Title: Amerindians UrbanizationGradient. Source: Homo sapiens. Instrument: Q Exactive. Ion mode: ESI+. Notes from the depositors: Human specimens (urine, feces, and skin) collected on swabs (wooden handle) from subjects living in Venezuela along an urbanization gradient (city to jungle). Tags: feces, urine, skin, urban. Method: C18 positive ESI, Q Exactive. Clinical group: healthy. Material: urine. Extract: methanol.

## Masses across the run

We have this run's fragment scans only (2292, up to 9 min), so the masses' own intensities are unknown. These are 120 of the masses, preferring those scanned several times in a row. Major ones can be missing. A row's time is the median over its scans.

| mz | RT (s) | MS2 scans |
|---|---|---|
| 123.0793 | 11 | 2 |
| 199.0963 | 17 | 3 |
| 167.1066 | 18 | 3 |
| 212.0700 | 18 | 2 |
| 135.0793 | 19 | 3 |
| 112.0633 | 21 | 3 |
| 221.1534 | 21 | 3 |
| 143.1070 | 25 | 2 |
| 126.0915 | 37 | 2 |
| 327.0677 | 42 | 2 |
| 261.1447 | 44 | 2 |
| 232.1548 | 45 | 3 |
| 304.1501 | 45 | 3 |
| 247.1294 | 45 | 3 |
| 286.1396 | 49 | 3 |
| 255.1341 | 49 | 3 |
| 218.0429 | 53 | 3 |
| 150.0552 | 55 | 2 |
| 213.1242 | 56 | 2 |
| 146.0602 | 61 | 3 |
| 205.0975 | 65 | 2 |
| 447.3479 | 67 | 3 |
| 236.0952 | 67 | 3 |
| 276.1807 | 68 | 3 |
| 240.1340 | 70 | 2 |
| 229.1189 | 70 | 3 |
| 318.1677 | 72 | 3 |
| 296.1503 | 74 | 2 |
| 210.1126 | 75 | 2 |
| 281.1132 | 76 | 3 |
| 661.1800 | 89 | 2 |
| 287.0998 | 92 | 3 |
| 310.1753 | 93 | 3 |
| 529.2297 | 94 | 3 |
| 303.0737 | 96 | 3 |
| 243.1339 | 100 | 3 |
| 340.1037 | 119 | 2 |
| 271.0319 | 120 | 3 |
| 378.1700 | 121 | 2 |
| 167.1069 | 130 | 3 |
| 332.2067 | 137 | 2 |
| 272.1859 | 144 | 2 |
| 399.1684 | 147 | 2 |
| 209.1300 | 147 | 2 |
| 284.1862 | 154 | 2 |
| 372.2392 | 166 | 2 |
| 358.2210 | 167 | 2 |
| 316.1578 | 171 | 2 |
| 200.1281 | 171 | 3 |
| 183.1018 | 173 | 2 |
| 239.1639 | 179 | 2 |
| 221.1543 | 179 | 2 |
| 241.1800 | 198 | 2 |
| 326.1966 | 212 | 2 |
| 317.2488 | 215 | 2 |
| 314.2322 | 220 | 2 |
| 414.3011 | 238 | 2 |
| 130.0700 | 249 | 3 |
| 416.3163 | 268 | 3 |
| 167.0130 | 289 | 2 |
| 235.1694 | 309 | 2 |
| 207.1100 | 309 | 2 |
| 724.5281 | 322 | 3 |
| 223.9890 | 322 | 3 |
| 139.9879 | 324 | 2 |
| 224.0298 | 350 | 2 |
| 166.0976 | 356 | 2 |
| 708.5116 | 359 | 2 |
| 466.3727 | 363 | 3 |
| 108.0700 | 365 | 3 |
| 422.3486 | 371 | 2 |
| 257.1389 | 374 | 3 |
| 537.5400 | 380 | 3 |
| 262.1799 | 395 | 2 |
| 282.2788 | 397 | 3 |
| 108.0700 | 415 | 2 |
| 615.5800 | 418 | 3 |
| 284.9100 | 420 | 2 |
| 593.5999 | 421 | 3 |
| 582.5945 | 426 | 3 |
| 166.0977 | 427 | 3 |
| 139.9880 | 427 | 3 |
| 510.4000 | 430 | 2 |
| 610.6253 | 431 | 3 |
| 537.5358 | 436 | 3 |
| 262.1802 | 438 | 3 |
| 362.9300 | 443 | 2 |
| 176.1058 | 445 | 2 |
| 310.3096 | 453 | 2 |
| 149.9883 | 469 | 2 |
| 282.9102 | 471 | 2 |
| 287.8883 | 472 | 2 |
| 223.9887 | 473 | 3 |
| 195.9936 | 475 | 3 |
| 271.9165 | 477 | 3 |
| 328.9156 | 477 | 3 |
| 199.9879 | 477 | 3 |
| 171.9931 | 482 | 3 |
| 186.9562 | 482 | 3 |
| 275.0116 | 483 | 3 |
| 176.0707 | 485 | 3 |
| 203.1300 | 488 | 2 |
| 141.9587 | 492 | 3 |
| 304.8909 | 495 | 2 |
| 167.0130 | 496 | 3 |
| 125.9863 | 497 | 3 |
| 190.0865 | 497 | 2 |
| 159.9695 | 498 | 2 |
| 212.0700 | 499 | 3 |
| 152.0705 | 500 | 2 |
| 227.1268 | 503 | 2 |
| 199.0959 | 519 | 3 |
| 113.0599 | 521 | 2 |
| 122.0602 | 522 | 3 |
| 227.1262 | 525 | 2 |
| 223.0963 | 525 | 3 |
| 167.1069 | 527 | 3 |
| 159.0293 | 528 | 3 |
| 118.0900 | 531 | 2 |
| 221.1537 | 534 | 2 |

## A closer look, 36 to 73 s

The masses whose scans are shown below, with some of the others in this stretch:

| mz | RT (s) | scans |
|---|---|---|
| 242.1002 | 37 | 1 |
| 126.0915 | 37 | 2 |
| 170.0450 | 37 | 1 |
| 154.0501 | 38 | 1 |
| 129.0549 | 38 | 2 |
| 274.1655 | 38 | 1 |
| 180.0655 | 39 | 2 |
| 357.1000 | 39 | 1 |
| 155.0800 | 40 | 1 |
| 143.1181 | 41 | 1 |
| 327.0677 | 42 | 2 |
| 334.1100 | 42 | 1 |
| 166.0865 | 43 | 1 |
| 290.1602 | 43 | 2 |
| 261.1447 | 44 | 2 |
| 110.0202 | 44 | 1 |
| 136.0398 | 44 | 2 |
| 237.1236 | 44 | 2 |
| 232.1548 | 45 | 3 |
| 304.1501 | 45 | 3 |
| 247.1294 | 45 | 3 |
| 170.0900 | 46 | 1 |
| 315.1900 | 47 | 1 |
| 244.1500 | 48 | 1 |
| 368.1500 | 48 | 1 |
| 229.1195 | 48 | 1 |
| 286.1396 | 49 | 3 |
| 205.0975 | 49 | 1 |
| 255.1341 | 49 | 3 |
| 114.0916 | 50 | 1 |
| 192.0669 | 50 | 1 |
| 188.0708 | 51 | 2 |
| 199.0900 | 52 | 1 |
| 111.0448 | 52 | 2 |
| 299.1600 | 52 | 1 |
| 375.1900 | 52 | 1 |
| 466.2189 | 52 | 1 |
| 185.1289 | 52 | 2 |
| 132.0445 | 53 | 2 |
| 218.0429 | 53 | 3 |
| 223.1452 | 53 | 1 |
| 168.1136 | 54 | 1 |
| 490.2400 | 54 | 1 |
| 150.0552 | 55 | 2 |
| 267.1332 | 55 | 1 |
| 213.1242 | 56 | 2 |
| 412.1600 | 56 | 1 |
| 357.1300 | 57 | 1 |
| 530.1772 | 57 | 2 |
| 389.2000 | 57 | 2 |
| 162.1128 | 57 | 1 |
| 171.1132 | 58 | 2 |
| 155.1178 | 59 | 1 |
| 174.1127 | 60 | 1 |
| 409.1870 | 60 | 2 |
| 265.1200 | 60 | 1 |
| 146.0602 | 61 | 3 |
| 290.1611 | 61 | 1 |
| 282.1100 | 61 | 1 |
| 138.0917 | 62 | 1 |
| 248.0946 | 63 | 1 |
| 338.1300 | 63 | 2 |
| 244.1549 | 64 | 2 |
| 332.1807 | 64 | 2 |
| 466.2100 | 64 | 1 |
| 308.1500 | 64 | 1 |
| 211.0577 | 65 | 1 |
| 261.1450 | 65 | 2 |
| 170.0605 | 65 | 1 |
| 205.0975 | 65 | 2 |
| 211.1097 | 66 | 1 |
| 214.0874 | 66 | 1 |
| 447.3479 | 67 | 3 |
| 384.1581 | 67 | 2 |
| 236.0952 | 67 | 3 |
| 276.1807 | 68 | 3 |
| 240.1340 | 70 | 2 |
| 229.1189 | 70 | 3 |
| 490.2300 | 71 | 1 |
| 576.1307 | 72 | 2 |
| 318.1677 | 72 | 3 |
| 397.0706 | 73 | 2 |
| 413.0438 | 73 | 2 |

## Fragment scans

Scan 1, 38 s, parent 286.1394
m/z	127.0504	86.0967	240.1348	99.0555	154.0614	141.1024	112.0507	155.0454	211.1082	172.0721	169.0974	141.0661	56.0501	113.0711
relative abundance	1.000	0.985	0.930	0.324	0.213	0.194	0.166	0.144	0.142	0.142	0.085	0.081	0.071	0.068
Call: Ion formula probably C12H20N3O5+.
Fragment ions: 56.0501: C3H6N+; 86.0967: C5H12N+; 99.0555: C4H7N2O+; 112.0507: C4H6N3O+; 113.0711: C5H9N2O+; 127.0504: C5H7N2O2+; 141.0661: C6H9N2O2+; 141.1024: C7H13N2O+; 154.0614: C6H8N3O2+; 155.0454: C6H7N2O3+; 169.0974: C8H13N2O2+; 172.0721: C6H10N3O3+; 211.1082: C10H15N2O3+ (loss of C2H5NO2); 240.1348: C11H18N3O3+ (loss of CH2O2)

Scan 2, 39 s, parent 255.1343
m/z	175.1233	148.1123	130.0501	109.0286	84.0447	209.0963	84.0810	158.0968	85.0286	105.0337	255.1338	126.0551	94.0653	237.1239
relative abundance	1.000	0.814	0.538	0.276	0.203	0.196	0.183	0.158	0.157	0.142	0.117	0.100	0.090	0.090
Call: Likely formula C12H18N2O4 ([M+H]+, ion C12H19N2O4+).
Fragment ions: 84.0447: C4H6NO+; 84.0810: C5H10N+; 85.0286: C4H5O2+; 94.0653: C6H8N+; 105.0337: C7H5O+; 109.0286: C6H5O2+; 126.0551: C6H8NO2+; 130.0501: C5H8NO3+; 148.1123: C10H14N+; 158.0968: C11H12N+; 175.1233: C11H15N2+ (loss of CH4O4); 237.1239: C12H17N2O3+ (loss of H2O); 255.1338: C12H19N2O4+ (precursor)
Candidates for C12H18N2O4 [M+H]+, with the chance of each: pyrraline, NC(CCCCn1c(C=O)ccc1CO)C(=O)O, p=0.20; CCC=CC=CC(=O)NC(CCC(N)=O)C(=O)O (in silico), p=0.03; none of these, p=0.77

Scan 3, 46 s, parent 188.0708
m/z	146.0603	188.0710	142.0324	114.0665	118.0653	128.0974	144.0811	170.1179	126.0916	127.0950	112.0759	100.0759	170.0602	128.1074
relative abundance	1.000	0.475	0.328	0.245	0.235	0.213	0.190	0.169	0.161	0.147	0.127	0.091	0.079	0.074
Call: Ion formula C11H10NO2+; adduct and structure open. May be an in-source fragment.
Fragment ions: 118.0653: C8H8N+ (loss of C3H2O2); 144.0811: C10H10N+ (loss of CO2); 146.0603: C9H8NO+ (loss of C2H2O); 170.0602: C11H8NO+ (loss of H2O); 188.0710: C11H10NO2+ (precursor)

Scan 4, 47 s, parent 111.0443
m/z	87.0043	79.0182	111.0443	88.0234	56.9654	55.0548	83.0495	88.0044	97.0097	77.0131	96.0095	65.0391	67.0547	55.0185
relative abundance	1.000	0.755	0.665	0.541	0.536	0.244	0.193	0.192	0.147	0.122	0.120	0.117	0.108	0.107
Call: Ion formula C6H7O2+; adduct and structure open.

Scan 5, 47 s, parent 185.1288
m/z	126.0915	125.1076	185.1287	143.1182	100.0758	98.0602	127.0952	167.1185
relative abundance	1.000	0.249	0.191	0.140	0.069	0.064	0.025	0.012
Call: Ion formula C9H17N2O2+; adduct and structure open.
Fragment ions: 98.0602: C5H8NO+ (loss of C4H9NO); 100.0758: C5H10NO+ (loss of C4H7NO); 125.1076: C7H13N2+ (loss of C2H4O2); 126.0915: C7H12NO+ (loss of C2H5NO); 143.1182: C7H15N2O+ (loss of C2H2O); 185.1287: C9H17N2O2+ (precursor)

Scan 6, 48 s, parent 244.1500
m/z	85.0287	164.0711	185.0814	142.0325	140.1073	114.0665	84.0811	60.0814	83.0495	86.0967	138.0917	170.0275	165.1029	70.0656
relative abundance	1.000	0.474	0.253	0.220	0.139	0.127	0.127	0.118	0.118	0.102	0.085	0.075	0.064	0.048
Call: Low-mass fragments fit 140.1073 C8H14NO+, 138.0917 C8H12NO+, 114.0665 C4H8N3O+, 86.0967 C5H12N+, 84.0811 C5H10N+, 83.0495 C5H7O+, 60.0814 C3H10N+.

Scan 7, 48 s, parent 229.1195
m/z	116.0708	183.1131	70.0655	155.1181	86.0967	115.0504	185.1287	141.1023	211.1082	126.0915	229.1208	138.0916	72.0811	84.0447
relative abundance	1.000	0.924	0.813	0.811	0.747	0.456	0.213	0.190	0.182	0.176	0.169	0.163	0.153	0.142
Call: Likely formula C10H16N2O4 ([M+H]+, ion C10H17N2O4+). Class: Carboxylic acids and derivatives.
Fragment ions: 70.0655: C4H8N+; 72.0811: C4H10N+; 84.0447: C4H6NO+; 86.0967: C5H12N+; 115.0504: C4H7N2O2+; 116.0708: C5H10NO2+; 126.0915: C7H12NO+; 138.0916: C8H12NO+ (loss of C2H5NO3); 141.1023: C7H13N2O+ (loss of C3H4O3); 155.1181: C8H15N2O+ (loss of C2H2O3); 183.1131: C9H15N2O2+ (loss of CH2O2); 185.1287: C9H17N2O2+ (loss of CO2); 211.1082: C10H15N2O3+ (loss of H2O); 229.1208: C10H17N2O4+ (precursor)

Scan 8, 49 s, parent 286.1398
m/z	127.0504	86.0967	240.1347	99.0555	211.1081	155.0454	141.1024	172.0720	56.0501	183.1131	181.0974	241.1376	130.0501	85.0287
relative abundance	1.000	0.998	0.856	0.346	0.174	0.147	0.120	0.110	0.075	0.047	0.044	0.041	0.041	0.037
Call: Likely formula C12H19N3O5 ([M+H]+, ion C12H20N3O5+). Class: Carboxylic acids and derivatives.
Fragment ions: 56.0501: C3H6N+; 86.0967: C5H12N+; 99.0555: C4H7N2O+; 127.0504: C5H7N2O2+; 130.0501: C5H8NO3+; 141.1024: C7H13N2O+; 155.0454: C6H7N2O3+; 172.0720: C6H10N3O3+; 181.0974: C9H13N2O2+; 183.1131: C9H15N2O2+; 211.1081: C10H15N2O3+ (loss of C2H5NO2); 240.1347: C11H18N3O3+ (loss of CH2O2)

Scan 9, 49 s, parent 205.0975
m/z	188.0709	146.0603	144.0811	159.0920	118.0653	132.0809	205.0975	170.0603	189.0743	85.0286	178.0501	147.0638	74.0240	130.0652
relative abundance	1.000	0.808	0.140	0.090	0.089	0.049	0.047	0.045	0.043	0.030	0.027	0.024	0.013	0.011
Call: Tryptophan, C11H12N2O2, [M+H]+, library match (level 2). SMILES NC(Cc1c[nH]c2ccccc12)C(=O)O Alternative with the same formula: O=C(O)CNCc1c[nH]c2ccccc12.
Fragment ions: 74.0240: C2H4NO2+; 118.0653: C8H8N+ (loss of C3H5NO2); 130.0652: C9H8N+ (loss of C2H5NO2); 132.0809: C9H10N+ (loss of C2H3NO2); 144.0811: C10H10N+ (loss of CH3NO2); 146.0603: C9H8NO+ (loss of C2H5NO); 159.0920: C10H11N2+ (loss of CH2O2); 170.0603: C11H8NO+ (loss of H2O + NH3); 188.0709: C11H10NO2+ (loss of NH3); 205.0975: C11H13N2O2+ (precursor)

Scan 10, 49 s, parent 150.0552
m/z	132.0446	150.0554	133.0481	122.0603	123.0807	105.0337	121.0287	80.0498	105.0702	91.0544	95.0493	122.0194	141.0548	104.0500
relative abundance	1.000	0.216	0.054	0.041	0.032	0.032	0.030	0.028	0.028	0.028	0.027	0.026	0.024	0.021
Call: Likely formula C8H7NO2 ([M+H]+, ion C8H8NO2+).
Fragment ions: 122.0603: C7H8NO+ (loss of CO); 132.0446: C8H6NO+ (loss of H2O); 150.0554: C8H8NO2+ (precursor)

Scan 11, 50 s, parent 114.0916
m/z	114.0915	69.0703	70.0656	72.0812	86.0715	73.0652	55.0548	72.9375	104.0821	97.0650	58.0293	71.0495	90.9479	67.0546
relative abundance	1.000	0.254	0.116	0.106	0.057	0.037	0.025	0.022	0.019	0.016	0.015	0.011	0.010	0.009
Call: Ion formula C6H12NO+; adduct and structure open.
Fragment ions: 55.0548: C4H7+ (loss of C2H5NO); 58.0293: C2H4NO+ (loss of C4H8); 69.0703: C5H9+ (loss of CH3NO); 70.0656: C4H8N+ (loss of C2H4O); 71.0495: C4H7O+ (loss of C2H5N); 72.0812: C4H10N+ (loss of C2H2O); 73.0652: C4H9O+ (loss of C2H3N); 97.0650: C6H9O+ (loss of NH3); 114.0915: C6H12NO+ (precursor)

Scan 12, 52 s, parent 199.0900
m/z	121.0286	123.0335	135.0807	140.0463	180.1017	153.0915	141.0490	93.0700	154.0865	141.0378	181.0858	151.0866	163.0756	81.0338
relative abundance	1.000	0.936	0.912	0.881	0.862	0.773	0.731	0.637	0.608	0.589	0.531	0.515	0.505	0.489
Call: Neutral losses: CH4S to 151.0866. Low-mass fragments fit 135.0807 C9H11O+, 93.0700 C7H9+, 81.0338 C5H5O+.

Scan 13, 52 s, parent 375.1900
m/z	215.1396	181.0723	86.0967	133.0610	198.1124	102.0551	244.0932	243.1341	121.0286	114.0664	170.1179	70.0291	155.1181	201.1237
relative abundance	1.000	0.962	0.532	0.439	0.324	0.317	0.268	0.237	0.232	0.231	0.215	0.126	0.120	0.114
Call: Low-mass fragments fit 170.1179 C9H16NO2+, 155.1181 C8H15N2O+, 114.0664 C4H8N3O+, 102.0551 C4H8NO2+, 86.0967 C5H12N+, 70.0291 C3H4NO+. Often a marker: 86.0967 (leucine or isoleucine immonium); isomers are possible.

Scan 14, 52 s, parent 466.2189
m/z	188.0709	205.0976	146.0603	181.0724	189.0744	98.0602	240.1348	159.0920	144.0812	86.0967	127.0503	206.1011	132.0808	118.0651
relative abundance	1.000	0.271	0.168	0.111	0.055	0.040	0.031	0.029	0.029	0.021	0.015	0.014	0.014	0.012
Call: Tentative formulas, best first: C23H36N3O3S2+ 0.52. Top candidate: [M+H]+ of C23H35N3O3S2. Assuming C23H36N3O3S2+: fragment formulas: 205.0976 C11H13N2O2+, 188.0709 C11H10NO2+, 181.0724 C7H17OS2+, 146.0603 C9H8NO+.

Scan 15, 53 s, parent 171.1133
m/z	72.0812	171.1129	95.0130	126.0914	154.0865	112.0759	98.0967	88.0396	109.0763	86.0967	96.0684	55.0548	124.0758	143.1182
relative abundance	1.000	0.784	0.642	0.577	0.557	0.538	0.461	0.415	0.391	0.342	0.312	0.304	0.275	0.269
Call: Ion formula C8H15N2O2+; adduct and structure open.
Fragment ions: 55.0548: C4H7+; 72.0812: C4H10N+ (loss of C4H5NO2); 86.0967: C5H12N+ (loss of C3H3NO2); 88.0396: C3H6NO2+ (loss of C5H9N); 98.0967: C6H12N+ (loss of C2H3NO2); 109.0763: C6H9N2+ (loss of C2H6O2); 112.0759: C6H10NO+ (loss of C2H5NO); 124.0758: C7H10NO+ (loss of CH5NO); 126.0914: C7H12NO+ (loss of CH3NO); 143.1182: C7H15N2O+ (loss of CO); 154.0865: C8H12NO2+ (loss of NH3); 171.1129: C8H15N2O2+ (precursor)

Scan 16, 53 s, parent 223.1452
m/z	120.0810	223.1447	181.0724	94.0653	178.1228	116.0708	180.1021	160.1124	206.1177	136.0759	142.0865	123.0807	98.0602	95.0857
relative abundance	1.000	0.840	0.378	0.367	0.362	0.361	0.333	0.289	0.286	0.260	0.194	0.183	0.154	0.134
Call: Ion formula C12H19N2O2+; adduct and structure open.
Fragment ions: 94.0653: C6H8N+; 95.0857: C7H11+; 98.0602: C5H8NO+; 116.0708: C5H10NO2+; 120.0810: C8H10N+; 123.0807: C8H11O+; 136.0759: C8H10NO+ (loss of C4H9NO); 142.0865: C7H12NO2+ (loss of C5H7N); 160.1124: C11H14N+ (loss of CH5NO2); 178.1228: C11H16NO+ (loss of CH3NO); 180.1021: C10H14NO2+ (loss of C2H5N); 206.1177: C12H16NO2+ (loss of NH3); 223.1447: C12H19N2O2+ (precursor)

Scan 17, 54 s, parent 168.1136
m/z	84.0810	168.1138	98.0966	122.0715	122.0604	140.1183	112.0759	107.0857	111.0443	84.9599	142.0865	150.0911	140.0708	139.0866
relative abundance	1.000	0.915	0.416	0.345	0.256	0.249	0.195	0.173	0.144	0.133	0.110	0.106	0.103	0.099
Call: Ion formula probably C8H14N3O+.
Fragment ions: 84.0810: C5H10N+ (loss of C3H4N2O); 98.0966: C6H12N+ (loss of C2H2N2O); 112.0759: C6H10NO+ (loss of C2H4N2); 122.0604: C7H8NO+ (loss of CH6N2); 122.0715: C6H8N3+ (loss of C2H6O); 139.0866: C7H11N2O+ (loss of CH3N); 140.1183: C7H14N3+ (loss of CO); 168.1138: C8H14N3O+ (precursor)

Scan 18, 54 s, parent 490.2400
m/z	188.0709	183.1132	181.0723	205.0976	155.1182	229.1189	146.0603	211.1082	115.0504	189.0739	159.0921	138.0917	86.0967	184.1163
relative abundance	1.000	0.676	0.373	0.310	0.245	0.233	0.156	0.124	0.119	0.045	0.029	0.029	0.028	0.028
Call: Low-mass fragments fit 155.1182 C8H15N2O+, 115.0504 C4H7N2O2+.

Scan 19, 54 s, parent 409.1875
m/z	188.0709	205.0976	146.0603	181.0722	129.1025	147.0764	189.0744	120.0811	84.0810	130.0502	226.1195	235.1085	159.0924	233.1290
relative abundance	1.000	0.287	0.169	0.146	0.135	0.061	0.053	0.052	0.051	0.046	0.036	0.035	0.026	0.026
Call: Ion formula C22H25N4O4+; adduct and structure open.
Fragment ions: 84.0810: C5H10N+; 120.0811: C8H10N+; 129.1025: C6H13N2O+; 130.0502: C5H8NO3+; 146.0603: C9H8NO+; 147.0764: C5H11N2O3+; 181.0722: C7H9N4O2+; 188.0709: C11H10NO2+; 205.0976: C11H13N2O2+

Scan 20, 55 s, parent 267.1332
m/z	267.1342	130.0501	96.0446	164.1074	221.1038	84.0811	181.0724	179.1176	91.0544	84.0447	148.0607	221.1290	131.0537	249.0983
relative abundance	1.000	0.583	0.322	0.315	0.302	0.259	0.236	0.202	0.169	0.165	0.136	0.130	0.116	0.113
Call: Likely formula C13H18N2O4 ([M+H]+, ion C13H19N2O4+). Class: Carboxylic acids and derivatives.
Fragment ions: 84.0447: C4H6NO+; 84.0811: C5H10N+; 91.0544: C7H7+; 96.0446: C5H6NO+; 130.0501: C5H8NO3+; 148.0607: C5H10NO4+; 164.1074: C10H14NO+; 179.1176: C10H15N2O+ (loss of C3H4O3); 221.1290: C12H17N2O2+ (loss of CH2O2); 267.1342: C13H19N2O4+ (precursor)

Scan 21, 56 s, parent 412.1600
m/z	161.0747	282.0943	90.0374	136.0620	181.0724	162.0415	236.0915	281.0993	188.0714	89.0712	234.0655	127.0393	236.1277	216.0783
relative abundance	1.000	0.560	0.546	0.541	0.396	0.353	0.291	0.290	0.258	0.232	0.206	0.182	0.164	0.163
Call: Neutral losses: C6H8O6 to 236.1277. Low-mass fragments fit 136.0620 C5H6N5+, 127.0393 C6H7O3+, 89.0712 C3H9N2O+. Often a marker: 136.0620 (protonated adenine); isomers are possible.

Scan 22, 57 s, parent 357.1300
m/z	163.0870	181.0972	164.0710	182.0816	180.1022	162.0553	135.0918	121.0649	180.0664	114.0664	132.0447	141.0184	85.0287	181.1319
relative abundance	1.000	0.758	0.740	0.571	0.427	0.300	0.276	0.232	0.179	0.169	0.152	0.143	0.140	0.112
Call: Neutral losses: C6H8O6 to 181.0972. Tentative formulas, best first: C15H21N2O8+ 0.88. Top candidate: [M+H]+ of C15H20N2O8. Assuming C15H21N2O8+: fragments: 182.0816 C9H12NO3+, 181.0972 C9H13N2O2+, 180.1022 C10H14NO2+, 180.0664 C9H10NO3+, 164.0710 C9H10NO2+, 163.0870 C9H11N2O+, 162.0553 C9H8NO2+, 141.0184 C6H5O4+, 135.0918 C8H11N2+, 132.0447 C8H6NO+, 121.0649 C8H9O+, 85.0287 C4H5O2+.

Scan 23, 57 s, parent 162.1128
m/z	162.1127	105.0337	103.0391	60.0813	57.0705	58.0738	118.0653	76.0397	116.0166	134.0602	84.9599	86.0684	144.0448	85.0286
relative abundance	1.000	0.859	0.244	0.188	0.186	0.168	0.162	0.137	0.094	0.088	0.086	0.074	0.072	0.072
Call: Ion formula C7H16NO3+; adduct and structure open.

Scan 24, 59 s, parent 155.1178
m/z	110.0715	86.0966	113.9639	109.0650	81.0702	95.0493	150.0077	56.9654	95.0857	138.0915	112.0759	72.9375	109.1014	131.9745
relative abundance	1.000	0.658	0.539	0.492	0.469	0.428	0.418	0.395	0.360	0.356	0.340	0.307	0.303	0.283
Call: Likely formula C8H14N2O ([M+H]+, ion C8H15N2O+).

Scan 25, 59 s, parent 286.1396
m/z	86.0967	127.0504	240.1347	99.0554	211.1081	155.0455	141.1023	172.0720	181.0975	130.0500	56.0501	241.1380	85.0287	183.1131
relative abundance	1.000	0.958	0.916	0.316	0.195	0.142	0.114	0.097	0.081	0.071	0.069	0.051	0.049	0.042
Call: Likely formula C12H19N3O5 ([M+H]+, ion C12H20N3O5+).
Fragment ions: 56.0501: C3H6N+; 85.0287: C4H5O2+; 86.0967: C5H12N+; 99.0554: C4H7N2O+; 127.0504: C5H7N2O2+; 130.0500: C5H8NO3+; 141.1023: C7H13N2O+; 155.0455: C6H7N2O3+; 172.0720: C6H10N3O3+; 181.0975: C9H13N2O2+; 183.1131: C9H15N2O2+; 211.1081: C10H15N2O3+ (loss of C2H5NO2); 240.1347: C11H18N3O3+ (loss of CH2O2)

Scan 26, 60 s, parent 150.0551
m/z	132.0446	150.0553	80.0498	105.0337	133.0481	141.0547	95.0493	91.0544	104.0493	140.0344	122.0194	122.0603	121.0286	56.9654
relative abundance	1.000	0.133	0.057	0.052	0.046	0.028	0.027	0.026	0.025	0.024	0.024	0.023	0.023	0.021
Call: Ion formula C8H8NO2+; adduct and structure open.
Fragment ions: 80.0498: C5H6N+ (loss of C3H2O2); 105.0337: C7H5O+ (loss of CH3NO); 132.0446: C8H6NO+ (loss of H2O); 150.0553: C8H8NO2+ (precursor)

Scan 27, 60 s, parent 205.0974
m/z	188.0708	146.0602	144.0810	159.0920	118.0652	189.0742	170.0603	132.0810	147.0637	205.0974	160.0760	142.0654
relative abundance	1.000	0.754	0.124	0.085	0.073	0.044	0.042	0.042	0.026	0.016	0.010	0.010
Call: Putatively Tryptophan (C11H12N2O2, [M+H]+): NC(Cc1c[nH]c2ccccc12)C(=O)O Could also be O=C(O)CNCc1c[nH]c2ccccc12.
Fragment ions: 118.0652: C8H8N+ (loss of C3H5NO2); 132.0810: C9H10N+ (loss of C2H3NO2); 142.0654: C10H8N+ (loss of CH5NO2); 144.0810: C10H10N+ (loss of CH3NO2); 146.0602: C9H8NO+ (loss of C2H5NO); 159.0920: C10H11N2+ (loss of CH2O2); 160.0760: C10H10NO+ (loss of CH3NO); 170.0603: C11H8NO+ (loss of H2O + NH3); 188.0708: C11H10NO2+ (loss of NH3); 205.0974: C11H13N2O2+ (precursor)

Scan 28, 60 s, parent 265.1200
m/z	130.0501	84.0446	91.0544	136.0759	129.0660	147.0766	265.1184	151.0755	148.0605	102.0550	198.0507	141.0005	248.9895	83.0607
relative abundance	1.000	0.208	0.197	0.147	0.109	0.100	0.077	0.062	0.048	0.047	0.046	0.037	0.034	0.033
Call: Neutral formula C13H16N2O4 ([M+H]+); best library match Phenylacetylglutamine, SMILES NC(=O)CCC(NC(=O)Cc1ccccc1)C(=O)O.
Fragment ions: 83.0607: C4H7N2+; 84.0446: C4H6NO+; 91.0544: C7H7+ benzyl/tropylium; 102.0550: C4H8NO2+; 129.0660: C5H9N2O2+; 130.0501: C5H8NO3+; 136.0759: C8H10NO+; 147.0766: C5H11N2O3+; 265.1184: C13H17N2O4+ (precursor)

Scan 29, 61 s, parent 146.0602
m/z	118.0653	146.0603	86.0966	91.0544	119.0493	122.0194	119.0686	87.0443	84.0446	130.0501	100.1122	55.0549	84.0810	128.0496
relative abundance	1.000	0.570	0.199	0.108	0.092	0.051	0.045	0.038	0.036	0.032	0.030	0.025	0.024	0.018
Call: Ion formula C9H8NO+; adduct and structure open. May be an in-source fragment.
Fragment ions: 91.0544: C7H7+ (loss of C2HNO); 118.0653: C8H8N+ (loss of CO); 119.0493: C8H7O+ (loss of HCN); 146.0603: C9H8NO+ (precursor)

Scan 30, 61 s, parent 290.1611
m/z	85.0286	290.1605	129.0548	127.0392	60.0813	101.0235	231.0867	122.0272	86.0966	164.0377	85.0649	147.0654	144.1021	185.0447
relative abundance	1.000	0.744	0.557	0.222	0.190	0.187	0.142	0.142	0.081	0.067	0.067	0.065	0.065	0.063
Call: Level 3: CAR 6:1;O2 | C13H23NO6 | [M+H]+. Only the carbons, unsaturation and extra oxygens of the chain are known.
Fragment ions: 60.0813: C3H10N+; 85.0286: C4H5O2+; 85.0649: C5H9O+; 86.0966: C5H12N+; 101.0235: C4H5O3+; 127.0392: C6H7O3+; 129.0548: C6H9O3+; 144.1021: C7H14NO2+; 147.0654: C6H11O4+; 231.0867: C10H15O6+ (loss of C3H9N); 290.1605: C13H24NO6+ (precursor)

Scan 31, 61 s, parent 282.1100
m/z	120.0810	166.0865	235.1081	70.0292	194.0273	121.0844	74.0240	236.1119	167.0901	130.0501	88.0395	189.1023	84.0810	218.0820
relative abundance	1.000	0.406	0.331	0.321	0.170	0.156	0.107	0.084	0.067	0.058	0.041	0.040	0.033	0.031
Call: Ion formula probably C12H21KNO4+. This ion alone may not settle the call.
Fragment ions: 70.0292: C3H4NO+; 74.0240: C2H4NO2+; 88.0395: C3H6NO2+; 120.0810: C8H10N+; 130.0501: C5H8NO3+; 166.0865: C9H12NO2+

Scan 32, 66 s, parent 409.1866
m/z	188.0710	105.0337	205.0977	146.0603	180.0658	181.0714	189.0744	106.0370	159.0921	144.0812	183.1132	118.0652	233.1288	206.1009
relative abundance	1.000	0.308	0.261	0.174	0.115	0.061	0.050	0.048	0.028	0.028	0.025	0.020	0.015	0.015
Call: Elutes with scan 27, and together they fit one molecule, C11H12N2O2, as [M+H]+ there and [2M+H]+ here. The ion is then C22H25N4O4+.
Fragment ions: 105.0337: C7H5O+; 146.0603: C9H8NO+; 180.0658: C9H10NO3+; 181.0714: C7H9N4O2+; 188.0710: C11H10NO2+; 205.0977: C11H13N2O2+

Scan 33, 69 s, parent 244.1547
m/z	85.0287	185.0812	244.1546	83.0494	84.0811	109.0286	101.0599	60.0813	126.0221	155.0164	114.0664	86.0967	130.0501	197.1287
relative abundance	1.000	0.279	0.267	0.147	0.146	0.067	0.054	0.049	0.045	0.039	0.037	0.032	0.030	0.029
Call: Fragments are those of a acylcarnitine. Mass fits CAR 5:1, C12H21NO4, as [M+H]+.
Fragment ions: 60.0813: C3H10N+; 83.0494: C5H7O+; 84.0811: C5H10N+; 85.0287: C4H5O2+; 101.0599: C5H9O2+; 109.0286: C6H5O2+; 185.0812: C9H13O4+ (loss of C3H9N); 244.1546: C12H22NO4+ (precursor)

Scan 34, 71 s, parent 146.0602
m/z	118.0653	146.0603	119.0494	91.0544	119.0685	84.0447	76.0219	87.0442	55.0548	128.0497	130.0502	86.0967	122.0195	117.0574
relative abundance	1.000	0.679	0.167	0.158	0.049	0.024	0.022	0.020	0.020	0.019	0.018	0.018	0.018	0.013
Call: Ion formula C9H8NO+; adduct and structure open. May be an in-source fragment.
Fragment ions: 91.0544: C7H7+ (loss of C2HNO); 118.0653: C8H8N+ (loss of CO); 119.0494: C8H7O+ (loss of HCN); 146.0603: C9H8NO+ (precursor)

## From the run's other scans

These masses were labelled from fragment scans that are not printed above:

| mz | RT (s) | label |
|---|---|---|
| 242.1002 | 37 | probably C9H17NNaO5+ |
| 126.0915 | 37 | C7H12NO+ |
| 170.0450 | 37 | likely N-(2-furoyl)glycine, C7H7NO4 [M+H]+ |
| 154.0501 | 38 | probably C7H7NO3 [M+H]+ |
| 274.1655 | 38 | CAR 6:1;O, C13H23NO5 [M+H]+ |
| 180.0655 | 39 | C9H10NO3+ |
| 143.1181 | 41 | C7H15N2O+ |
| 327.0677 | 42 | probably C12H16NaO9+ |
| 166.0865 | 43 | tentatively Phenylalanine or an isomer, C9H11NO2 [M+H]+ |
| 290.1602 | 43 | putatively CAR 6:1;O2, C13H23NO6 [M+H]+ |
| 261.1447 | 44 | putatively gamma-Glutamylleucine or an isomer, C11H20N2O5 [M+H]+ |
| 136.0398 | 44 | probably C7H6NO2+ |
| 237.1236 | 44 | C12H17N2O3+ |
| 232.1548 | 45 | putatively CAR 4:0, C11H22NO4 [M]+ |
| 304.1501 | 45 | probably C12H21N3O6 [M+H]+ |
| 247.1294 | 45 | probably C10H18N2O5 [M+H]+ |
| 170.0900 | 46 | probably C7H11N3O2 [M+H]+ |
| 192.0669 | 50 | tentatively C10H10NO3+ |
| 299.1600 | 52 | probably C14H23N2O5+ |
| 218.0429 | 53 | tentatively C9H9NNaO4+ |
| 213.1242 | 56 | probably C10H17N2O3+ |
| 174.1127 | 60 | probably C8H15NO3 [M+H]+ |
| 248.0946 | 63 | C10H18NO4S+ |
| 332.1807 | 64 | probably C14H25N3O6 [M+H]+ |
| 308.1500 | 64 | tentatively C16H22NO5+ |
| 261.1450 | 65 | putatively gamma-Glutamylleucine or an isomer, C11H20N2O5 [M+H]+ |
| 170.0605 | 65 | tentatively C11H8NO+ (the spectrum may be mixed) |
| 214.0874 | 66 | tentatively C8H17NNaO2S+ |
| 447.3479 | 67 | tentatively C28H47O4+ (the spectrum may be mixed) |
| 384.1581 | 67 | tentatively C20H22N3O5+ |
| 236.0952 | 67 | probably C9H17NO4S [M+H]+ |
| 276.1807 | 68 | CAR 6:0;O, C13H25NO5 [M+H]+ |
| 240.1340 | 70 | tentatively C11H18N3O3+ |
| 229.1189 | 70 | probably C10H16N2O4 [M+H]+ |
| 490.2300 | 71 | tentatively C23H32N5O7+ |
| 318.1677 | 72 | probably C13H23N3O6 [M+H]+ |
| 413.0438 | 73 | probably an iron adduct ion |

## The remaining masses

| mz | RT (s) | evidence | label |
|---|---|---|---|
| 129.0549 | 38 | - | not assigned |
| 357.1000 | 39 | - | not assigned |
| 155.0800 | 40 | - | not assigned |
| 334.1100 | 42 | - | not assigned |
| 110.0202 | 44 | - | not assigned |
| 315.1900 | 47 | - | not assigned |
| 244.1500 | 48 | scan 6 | not assigned |
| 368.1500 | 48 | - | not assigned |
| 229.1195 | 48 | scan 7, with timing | probably [M+H-H2O]+ of the molecule that gives 247.1294 (C10H18N2O5) |
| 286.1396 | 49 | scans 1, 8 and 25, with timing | probably [M+H-H2O]+ of the molecule that gives 304.1501 (C12H21N3O6) |
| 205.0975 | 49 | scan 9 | putatively Tryptophan or an isomer, C11H12N2O2 [M+H]+ |
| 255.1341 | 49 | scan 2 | probably C12H18N2O4 [M+H]+ |
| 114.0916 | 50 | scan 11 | C6H12NO+ |
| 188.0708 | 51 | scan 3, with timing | probably [M+H-NH3]+ of the molecule that gives 205.0975 (putatively Tryptophan or an isomer) |
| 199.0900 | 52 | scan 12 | not assigned |
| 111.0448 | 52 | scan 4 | probably C6H7O2+ |
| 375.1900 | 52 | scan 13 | not assigned |
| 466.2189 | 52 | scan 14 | not assigned |
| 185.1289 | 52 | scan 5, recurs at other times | C9H17N2O2+ (perhaps background, or a peak's tail) |
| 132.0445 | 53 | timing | probably [M+H-H2O]+ of the molecule that gives 150.0552 (C8H7NO2) |
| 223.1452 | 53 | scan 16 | C12H19N2O2+ |
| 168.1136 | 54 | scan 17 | tentatively C8H14N3O+ |
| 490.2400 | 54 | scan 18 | not assigned |
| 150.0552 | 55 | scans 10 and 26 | probably C8H7NO2 [M+H]+ |
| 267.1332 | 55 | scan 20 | probably C13H18N2O4 [M+H]+ |
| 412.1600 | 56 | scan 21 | not assigned |
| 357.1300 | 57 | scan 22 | not assigned |
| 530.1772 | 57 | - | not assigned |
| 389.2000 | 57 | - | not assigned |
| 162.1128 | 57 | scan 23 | probably C7H16NO3+ |
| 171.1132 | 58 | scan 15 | C8H15N2O2+ |
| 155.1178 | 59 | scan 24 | probably C8H14N2O [M+H]+ |
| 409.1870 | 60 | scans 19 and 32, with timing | probably [2M+H]+ of the molecule that gives 205.0975 (putatively Tryptophan or an isomer) |
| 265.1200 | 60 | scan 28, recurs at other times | putatively Phenylacetylglutamine, C13H16N2O4 [M+H]+ (perhaps background, or a peak's tail) |
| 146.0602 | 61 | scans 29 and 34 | C9H8NO+ |
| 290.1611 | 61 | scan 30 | CAR 6:1;O2, C13H23NO6 [M+H]+ |
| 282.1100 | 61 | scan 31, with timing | probably [M+K]+ of the molecule that gives 244.1549 (CAR 5:1) |
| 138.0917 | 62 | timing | probably [M+H-NH3]+ of the molecule that gives 155.1178 (C8H14N2O) |
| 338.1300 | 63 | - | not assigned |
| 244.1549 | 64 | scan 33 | CAR 5:1, C12H21NO4 [M+H]+ |
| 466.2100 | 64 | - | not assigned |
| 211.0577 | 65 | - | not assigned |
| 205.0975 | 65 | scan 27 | putatively Tryptophan or an isomer, C11H12N2O2 [M+H]+ |
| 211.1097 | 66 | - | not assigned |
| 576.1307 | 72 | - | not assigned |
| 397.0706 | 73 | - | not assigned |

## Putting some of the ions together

- At 45 s, 2 masses probably come from one molecule, C12H21N3O6: 304.1501 [M+H]+ and 286.1396 [M+H-H2O]+.
- At 45 s, 2 masses probably come from one molecule, C10H18N2O5: 247.1294 [M+H]+ and 229.1195 [M+H-H2O]+.
- At 49 s, 2 masses probably come from one molecule, putatively Tryptophan or an isomer (C11H12N2O2): 205.0975 [M+H]+ and 188.0708 [M+H-NH3]+.
- At 55 s, 2 masses probably come from one molecule, C8H7NO2: 150.0552 [M+H]+ and 132.0445 [M+H-H2O]+.
- At 59 s, 2 masses probably come from one molecule, C8H14N2O: 155.1178 [M+H]+ and 138.0917 [M+H-NH3]+.
- At 64 s, 2 masses probably come from one molecule, CAR 5:1 (C12H21NO4): 244.1549 [M+H]+ and 282.1100 [M+K]+.
- At 65 s, 2 masses probably come from one molecule, putatively Tryptophan or an isomer (C11H12N2O2): 205.0975 [M+H]+ and 409.1870 [2M+H]+.